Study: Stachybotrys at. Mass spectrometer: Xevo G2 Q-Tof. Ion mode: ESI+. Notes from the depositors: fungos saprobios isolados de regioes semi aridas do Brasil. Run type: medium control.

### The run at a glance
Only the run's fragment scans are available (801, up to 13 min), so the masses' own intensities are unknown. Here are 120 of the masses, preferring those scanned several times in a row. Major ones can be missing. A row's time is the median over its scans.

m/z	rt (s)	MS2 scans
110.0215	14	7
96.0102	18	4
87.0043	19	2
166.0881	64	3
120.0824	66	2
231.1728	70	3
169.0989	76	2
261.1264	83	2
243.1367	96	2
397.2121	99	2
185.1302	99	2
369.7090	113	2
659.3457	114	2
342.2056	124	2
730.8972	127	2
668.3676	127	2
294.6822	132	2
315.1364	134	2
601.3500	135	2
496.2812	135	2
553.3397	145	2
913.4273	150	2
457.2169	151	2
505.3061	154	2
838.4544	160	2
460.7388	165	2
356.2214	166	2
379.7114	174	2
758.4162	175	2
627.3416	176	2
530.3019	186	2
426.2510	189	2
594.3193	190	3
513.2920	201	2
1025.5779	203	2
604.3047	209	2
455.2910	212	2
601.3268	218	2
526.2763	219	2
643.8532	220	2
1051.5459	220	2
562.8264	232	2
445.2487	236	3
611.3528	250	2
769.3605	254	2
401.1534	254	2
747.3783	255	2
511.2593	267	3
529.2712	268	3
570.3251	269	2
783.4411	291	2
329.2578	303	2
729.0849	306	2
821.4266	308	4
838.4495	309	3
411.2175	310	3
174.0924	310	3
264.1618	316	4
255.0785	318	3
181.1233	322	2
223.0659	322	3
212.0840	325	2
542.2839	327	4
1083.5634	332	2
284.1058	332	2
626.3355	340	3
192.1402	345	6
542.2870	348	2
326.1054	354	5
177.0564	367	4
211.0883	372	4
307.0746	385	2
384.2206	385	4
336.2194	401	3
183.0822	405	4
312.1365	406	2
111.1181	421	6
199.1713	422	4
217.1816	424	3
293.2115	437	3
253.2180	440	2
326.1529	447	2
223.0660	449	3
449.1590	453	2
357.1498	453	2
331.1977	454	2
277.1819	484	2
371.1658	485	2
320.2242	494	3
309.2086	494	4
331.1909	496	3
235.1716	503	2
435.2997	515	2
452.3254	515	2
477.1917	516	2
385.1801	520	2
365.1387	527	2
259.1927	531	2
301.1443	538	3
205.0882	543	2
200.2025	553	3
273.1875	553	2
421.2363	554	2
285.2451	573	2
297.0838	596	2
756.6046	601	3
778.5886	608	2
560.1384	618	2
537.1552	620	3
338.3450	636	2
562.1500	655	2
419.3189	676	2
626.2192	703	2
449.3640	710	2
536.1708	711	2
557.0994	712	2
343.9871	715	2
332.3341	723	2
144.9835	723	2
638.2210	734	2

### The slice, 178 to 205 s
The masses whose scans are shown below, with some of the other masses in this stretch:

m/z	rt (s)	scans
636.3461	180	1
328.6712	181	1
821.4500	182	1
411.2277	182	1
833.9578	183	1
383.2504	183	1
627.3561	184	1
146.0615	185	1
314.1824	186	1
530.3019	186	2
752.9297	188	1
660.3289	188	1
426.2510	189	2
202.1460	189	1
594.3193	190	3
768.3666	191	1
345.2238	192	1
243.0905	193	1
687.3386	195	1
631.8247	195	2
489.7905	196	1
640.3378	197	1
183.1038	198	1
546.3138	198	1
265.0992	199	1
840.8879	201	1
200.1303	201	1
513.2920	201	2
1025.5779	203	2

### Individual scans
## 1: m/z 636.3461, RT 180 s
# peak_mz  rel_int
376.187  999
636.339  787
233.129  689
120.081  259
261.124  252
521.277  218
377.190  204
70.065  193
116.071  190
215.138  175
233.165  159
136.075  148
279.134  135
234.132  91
Likely formula C34H45N5O7 ([M+H]+, ion C34H46N5O7+). Confidence 0.95.
Peak assignments: 70.065 C4H8N+ | 116.071 C5H10NO2+ | 120.081 C8H10N+ | 136.075 C8H10NO+ | 215.138 C10H19N2O3+ | 233.129 C13H17N2O2+ | 233.165 C14H21N2O+ | 261.124 C14H17N2O3+ | 279.134 C14H19N2O4+ | 376.187 C19H26N3O5+ | 521.277 C29H37N4O5+ | 636.339 precursor
Ranked candidates for C34H45N5O7 [M+H]+: CC(C)CC(NC(=O)C(N)Cc1ccccc1)C(=O)N1CCCC1C(=O)NC(Cc1ccc(O)cc1)C(=O)N1CCCC1C(=O)O (in silico): 6% | CCC(C)C(NC(=O)C(N)Cc1ccccc1)C(=O)N1CCCC1C(=O)NC(Cc1ccc(O)cc1)C(=O)N1CCCC1C(=O)O (in silico): 5% | not listed: 89%

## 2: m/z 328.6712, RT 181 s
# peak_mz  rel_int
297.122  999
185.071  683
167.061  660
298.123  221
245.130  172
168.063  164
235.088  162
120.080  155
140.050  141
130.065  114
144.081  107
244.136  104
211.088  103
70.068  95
Formula: undetermined. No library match.

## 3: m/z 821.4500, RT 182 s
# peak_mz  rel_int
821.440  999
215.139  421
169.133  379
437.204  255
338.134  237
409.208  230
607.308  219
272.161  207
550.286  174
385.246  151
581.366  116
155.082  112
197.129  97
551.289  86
Likely formula C38H60N8O12 ([M+H]+, ion C38H61N8O12+). Confidence 0.93.
Peak assignments: 155.082 C7H11N2O2+ | 169.133 C9H17N2O+ | 197.129 C10H17N2O2+ | 215.139 C10H19N2O3+ | 821.440 precursor
Ranked candidates for C38H60N8O12 [M+H]+: CC(C)CC(NC(=O)C(NC(=O)C1CCCN1C(=O)C(CCC(=O)O)NC(=O)C1CCC(=O)N1)C(C)C)C(=O)NCC(=O)N1CCCC1C(=O)NC(C(=O)O)C(C)C (in silico): 20% | not listed: 80%

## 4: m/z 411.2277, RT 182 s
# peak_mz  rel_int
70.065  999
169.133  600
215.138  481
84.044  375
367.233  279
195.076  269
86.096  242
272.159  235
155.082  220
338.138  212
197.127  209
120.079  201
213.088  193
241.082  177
Losses from the precursor: CO2 to 367.233. Low-mass fragments fit 86.096 C5H12N+, 84.044 C4H6NO+, 70.065 C4H8N+. Formula: undetermined. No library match.

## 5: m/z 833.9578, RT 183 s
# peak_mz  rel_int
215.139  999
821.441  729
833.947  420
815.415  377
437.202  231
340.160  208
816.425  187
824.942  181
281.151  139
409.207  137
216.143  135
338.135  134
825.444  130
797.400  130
Formula: undetermined. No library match.

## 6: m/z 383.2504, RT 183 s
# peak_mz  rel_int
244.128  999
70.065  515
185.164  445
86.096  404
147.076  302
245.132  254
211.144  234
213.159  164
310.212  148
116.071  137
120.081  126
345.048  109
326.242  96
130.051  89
Low-mass fragments fit 120.081 C8H10N+, 116.071 C5H10NO2+, 86.096 C5H12N+, 70.065 C4H8N+. Formula: undetermined. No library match.

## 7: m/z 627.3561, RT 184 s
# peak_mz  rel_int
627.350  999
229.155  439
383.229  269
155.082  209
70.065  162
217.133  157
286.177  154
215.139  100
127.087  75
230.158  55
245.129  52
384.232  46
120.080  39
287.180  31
Tentatively Isoleucine, L-prolyl-phenylalanyl-prolylglycyl-prolyl-, CCC(C)C(NC(=O)C1CCCN1C(=O)CNC(=O)C1CCCN1C(=O)C(Cc1ccccc1)NC(=O)C1CCCN1)C(=O)O or a related isomer (C32H46N6O7, [M+H]+). Confidence 0.70.
Peak assignments: 70.065 C4H8N+ | 120.080 C8H10N+ | 127.087 C6H11N2O+ | 155.082 C7H11N2O2+ | 215.139 C10H19N2O3+ | 217.133 C13H17N2O+ | 229.155 C11H21N2O3+ | 245.129 C14H17N2O2+ | 383.229 C18H31N4O5+ | 627.350 precursor

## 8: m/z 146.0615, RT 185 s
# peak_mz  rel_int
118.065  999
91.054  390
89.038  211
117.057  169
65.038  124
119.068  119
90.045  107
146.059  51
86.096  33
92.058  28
Composition C9H8NO+; not identified further. Confidence 1.00.
Peak assignments: 65.038 C5H5+ loss of C4H3NO | 89.038 C7H5+ loss of C2H3NO | 90.045 C7H6+• | 91.054 C7H7+ loss of C2HNO | 117.057 C8H7N+• | 118.065 C8H8N+ loss of CO | 146.059 precursor

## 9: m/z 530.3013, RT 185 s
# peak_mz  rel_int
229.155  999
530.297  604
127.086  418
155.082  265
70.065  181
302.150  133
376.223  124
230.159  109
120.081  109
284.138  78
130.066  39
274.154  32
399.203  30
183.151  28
Likely formula C27H39N5O6 ([M+H]+, ion C27H40N5O6+). Confidence 1.00. Class: Polypeptides.
Peak assignments: 70.065 C4H8N+ | 120.081 C8H10N+ | 127.086 C6H11N2O+ | 155.082 C7H11N2O2+ | 229.155 C11H21N2O3+ | 284.138 C16H18N3O2+ | 302.150 C16H20N3O3+ | 376.223 C20H30N3O4+ | 530.297 precursor
Ranked candidates for C27H39N5O6 [M+H]+: CCC(C)C(NC(=O)C1CCCN1C(=O)C(Cc1ccccc1)NC(=O)C1CCCN1C(=O)CN)C(=O)O: 49% | CC(C)CC(NC(=O)C1CCCN1C(=O)C(Cc1ccccc1)NC(=O)C1CCCN1C(=O)CN)C(=O)O: 21% | not listed: 30%

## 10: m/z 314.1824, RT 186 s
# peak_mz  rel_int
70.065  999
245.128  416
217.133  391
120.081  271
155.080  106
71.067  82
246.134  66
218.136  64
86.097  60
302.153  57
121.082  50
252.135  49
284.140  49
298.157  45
Low-mass fragments fit 120.081 C8H10N+, 86.097 C5H12N+, 70.065 C4H8N+. Formula: undetermined. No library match.

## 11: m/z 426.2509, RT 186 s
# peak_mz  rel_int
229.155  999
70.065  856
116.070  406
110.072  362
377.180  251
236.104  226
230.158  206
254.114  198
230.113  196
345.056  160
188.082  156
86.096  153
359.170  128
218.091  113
Low-mass fragments fit 116.070 C5H10NO2+, 86.096 C5H12N+, 70.065 C4H8N+. Formula: undetermined. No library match.

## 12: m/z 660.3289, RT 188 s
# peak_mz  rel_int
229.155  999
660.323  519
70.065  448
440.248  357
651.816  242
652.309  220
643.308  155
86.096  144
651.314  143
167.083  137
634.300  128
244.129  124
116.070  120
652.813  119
Low-mass fragments fit 116.070 C5H10NO2+, 86.096 C5H12N+, 70.065 C4H8N+. Formula: undetermined. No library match.

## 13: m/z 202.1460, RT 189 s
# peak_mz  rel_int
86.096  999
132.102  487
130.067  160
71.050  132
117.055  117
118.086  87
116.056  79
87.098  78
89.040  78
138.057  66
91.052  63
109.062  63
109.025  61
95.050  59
Tentatively C4:0 N-Acyl Leucine, CCCC(=O)NC(CC(C)C)C(=O)O or a related isomer (C10H19NO3, [M+H]+). Confidence 0.56. Class: Carboxylic acids and derivatives.
Peak assignments: 71.050 C4H7O+ | 86.096 C5H12N+ | 117.055 C5H9O3+ loss of C5H11N | 118.086 C5H12NO2+ loss of C5H8O | 132.102 C6H14NO2+ loss of C4H6O
Ranked candidates for C10H19NO3 [M+H]+: C4:0 N-Acyl Leucine, CCCC(=O)NC(CC(C)C)C(=O)O: 43% | 2-(butanoylamino)hexanoic acid, CCCCC(NC(=O)CCC)C(=O)O: 7% | not listed: 50%

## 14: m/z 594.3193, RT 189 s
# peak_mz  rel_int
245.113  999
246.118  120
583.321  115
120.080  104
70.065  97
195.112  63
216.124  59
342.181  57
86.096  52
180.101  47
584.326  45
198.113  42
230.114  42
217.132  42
Low-mass fragments fit 120.080 C8H10N+, 86.096 C5H12N+, 70.065 C4H8N+. Formula: undetermined. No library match.

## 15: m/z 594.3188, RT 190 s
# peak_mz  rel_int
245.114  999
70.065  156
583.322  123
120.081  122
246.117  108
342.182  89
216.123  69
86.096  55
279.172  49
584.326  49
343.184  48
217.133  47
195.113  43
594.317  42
Low-mass fragments fit 120.081 C8H10N+, 86.096 C5H12N+, 70.065 C4H8N+. Formula: undetermined. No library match.

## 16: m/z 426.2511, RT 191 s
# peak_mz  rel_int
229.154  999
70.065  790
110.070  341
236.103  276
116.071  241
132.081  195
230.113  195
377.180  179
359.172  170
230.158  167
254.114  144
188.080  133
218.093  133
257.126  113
Low-mass fragments fit 132.081 C9H10N+, 116.071 C5H10NO2+, 70.065 C4H8N+. Formula: undetermined. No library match.

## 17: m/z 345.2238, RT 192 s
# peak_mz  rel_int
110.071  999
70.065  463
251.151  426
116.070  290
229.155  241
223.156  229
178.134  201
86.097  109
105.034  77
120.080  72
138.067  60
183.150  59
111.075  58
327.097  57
Low-mass fragments fit 116.070 C5H10NO2+, 86.097 C5H12N+, 70.065 C4H8N+. Formula: undetermined. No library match.

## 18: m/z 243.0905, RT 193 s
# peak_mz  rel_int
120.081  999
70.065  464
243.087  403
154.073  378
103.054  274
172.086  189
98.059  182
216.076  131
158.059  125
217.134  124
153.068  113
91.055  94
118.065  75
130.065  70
Likely formula C12H10N4O2 ([M+H]+, ion C12H11N4O2+).

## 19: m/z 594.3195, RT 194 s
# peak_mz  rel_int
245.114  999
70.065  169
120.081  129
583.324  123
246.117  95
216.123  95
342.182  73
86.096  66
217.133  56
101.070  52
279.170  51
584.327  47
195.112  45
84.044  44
Low-mass fragments fit 120.081 C8H10N+, 101.070 C4H9N2O+, 86.096 C5H12N+, 70.065 C4H8N+. Formula: undetermined. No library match.

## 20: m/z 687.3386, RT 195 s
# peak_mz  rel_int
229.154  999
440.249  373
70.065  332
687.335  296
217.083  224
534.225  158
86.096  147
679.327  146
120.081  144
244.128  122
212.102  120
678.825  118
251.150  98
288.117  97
Low-mass fragments fit 120.081 C8H10N+, 86.096 C5H12N+, 70.065 C4H8N+. Formula: undetermined. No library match.

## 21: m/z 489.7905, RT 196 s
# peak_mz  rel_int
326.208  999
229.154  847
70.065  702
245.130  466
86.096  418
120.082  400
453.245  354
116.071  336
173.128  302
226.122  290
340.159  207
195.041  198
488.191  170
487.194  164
Low-mass fragments fit 116.071 C5H10NO2+, 86.096 C5H12N+, 70.065 C4H8N+. Formula: undetermined. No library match.

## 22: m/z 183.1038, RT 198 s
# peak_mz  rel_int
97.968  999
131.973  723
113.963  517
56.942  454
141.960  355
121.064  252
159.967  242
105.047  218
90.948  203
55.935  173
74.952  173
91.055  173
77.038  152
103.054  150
Likely formula C10H14O3 ([M+H]+, ion C10H15O3+). Much of the strong signal is not assigned to this ion.

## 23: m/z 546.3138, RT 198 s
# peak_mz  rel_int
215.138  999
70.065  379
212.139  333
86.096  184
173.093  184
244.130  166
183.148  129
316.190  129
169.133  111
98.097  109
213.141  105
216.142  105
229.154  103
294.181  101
Low-mass fragments fit 98.097 C6H12N+, 86.096 C5H12N+, 70.065 C4H8N+. Formula: undetermined. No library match.

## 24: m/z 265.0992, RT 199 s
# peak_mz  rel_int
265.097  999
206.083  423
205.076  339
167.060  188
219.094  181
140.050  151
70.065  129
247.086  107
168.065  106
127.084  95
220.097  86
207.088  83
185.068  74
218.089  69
[M+H]+ of C16H12N2O2, probably Perlolyrine, OCc1ccc(-c2nccc3c2[nH]c2ccccc23)o1. Confidence 0.71.
Peak assignments: 140.050 C10H6N+ | 167.060 C11H7N2+ from *c1nccc2c1[nH]c1ccccc12 | 205.076 C14H9N2+ loss of C2H4O2 | 206.083 C14H10N2+• | 247.086 C16H11N2O+ loss of H2O | 265.097 precursor
Ranked candidates for C16H12N2O2 [M+H]+: Perlolyrine, OCc1ccc(-c2nccc3c2[nH]c2ccccc23)o1: 71% | [2-(9H-pyrido[3,4-b]indol-1-yl)furan-3-yl]methanol, OCc1ccoc1-c1nccc2c1[nH]c1ccccc12: 3% | not listed: 26%

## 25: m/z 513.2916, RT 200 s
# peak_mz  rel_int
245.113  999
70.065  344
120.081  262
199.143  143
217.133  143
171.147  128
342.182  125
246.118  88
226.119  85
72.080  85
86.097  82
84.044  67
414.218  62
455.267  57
Low-mass fragments fit 120.081 C8H10N+, 86.097 C5H12N+, 84.044 C4H6NO+, 72.080 C4H10N+, 70.065 C4H8N+. Formula: undetermined. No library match.

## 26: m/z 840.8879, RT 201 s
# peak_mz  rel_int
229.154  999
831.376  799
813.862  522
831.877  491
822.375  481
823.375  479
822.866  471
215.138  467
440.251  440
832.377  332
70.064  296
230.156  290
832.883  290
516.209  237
Losses from the precursor: H2O to 822.866. Low-mass fragments fit 70.064 C4H8N+. Formula: undetermined. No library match.

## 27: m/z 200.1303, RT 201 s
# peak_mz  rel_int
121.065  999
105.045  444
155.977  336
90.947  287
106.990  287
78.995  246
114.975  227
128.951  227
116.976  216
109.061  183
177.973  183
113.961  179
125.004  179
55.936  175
Elutes with scan 22, and the two masses fit one molecule, C10H14O3, as [M+H]+ there and [M+NH4]+ here. So this ion is probably C10H18NO3+.

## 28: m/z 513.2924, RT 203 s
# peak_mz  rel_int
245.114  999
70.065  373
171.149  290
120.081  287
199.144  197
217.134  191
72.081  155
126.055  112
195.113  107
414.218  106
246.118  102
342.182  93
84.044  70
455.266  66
Low-mass fragments fit 120.081 C8H10N+, 84.044 C4H6NO+, 72.081 C4H10N+, 70.065 C4H8N+. Formula: undetermined. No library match.

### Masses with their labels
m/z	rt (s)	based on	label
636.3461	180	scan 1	probably C34H45N5O7 [M+H]+
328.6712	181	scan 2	unknown
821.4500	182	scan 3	probably C38H60N8O12 [M+H]+
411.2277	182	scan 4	unknown
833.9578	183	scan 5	unknown
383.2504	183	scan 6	unknown
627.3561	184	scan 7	tentatively Isoleucine, L-prolyl-phenylalanyl-prolylglycyl-prolyl- or an isomer, C32H46N6O7 [M+H]+
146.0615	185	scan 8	C9H8NO+
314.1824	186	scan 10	unknown
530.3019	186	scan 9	probably C27H39N5O6 [M+H]+
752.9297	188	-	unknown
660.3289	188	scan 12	unknown
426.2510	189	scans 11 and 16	unknown
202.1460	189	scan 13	tentatively C4:0 N-Acyl Leucine or an isomer, C10H19NO3 [M+H]+
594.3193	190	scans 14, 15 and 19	unknown
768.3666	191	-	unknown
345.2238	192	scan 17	unknown
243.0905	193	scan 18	probably C12H10N4O2 [M+H]+
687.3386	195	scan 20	unknown
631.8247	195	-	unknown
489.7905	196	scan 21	unknown
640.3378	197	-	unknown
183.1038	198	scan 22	probably C10H14O3 [M+H]+ (the spectrum may be mixed)
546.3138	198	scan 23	unknown
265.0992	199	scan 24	likely Perlolyrine, C16H12N2O2 [M+H]+
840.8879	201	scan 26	unknown
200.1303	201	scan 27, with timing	probably [M+NH4]+ of the molecule that gives 183.1038 (C10H14O3)
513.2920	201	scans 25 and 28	unknown
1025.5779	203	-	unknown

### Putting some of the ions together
- At 198 s, 2 masses probably come from one molecule, C10H14O3: 183.1038 [M+H]+ and 200.1303 [M+NH4]+.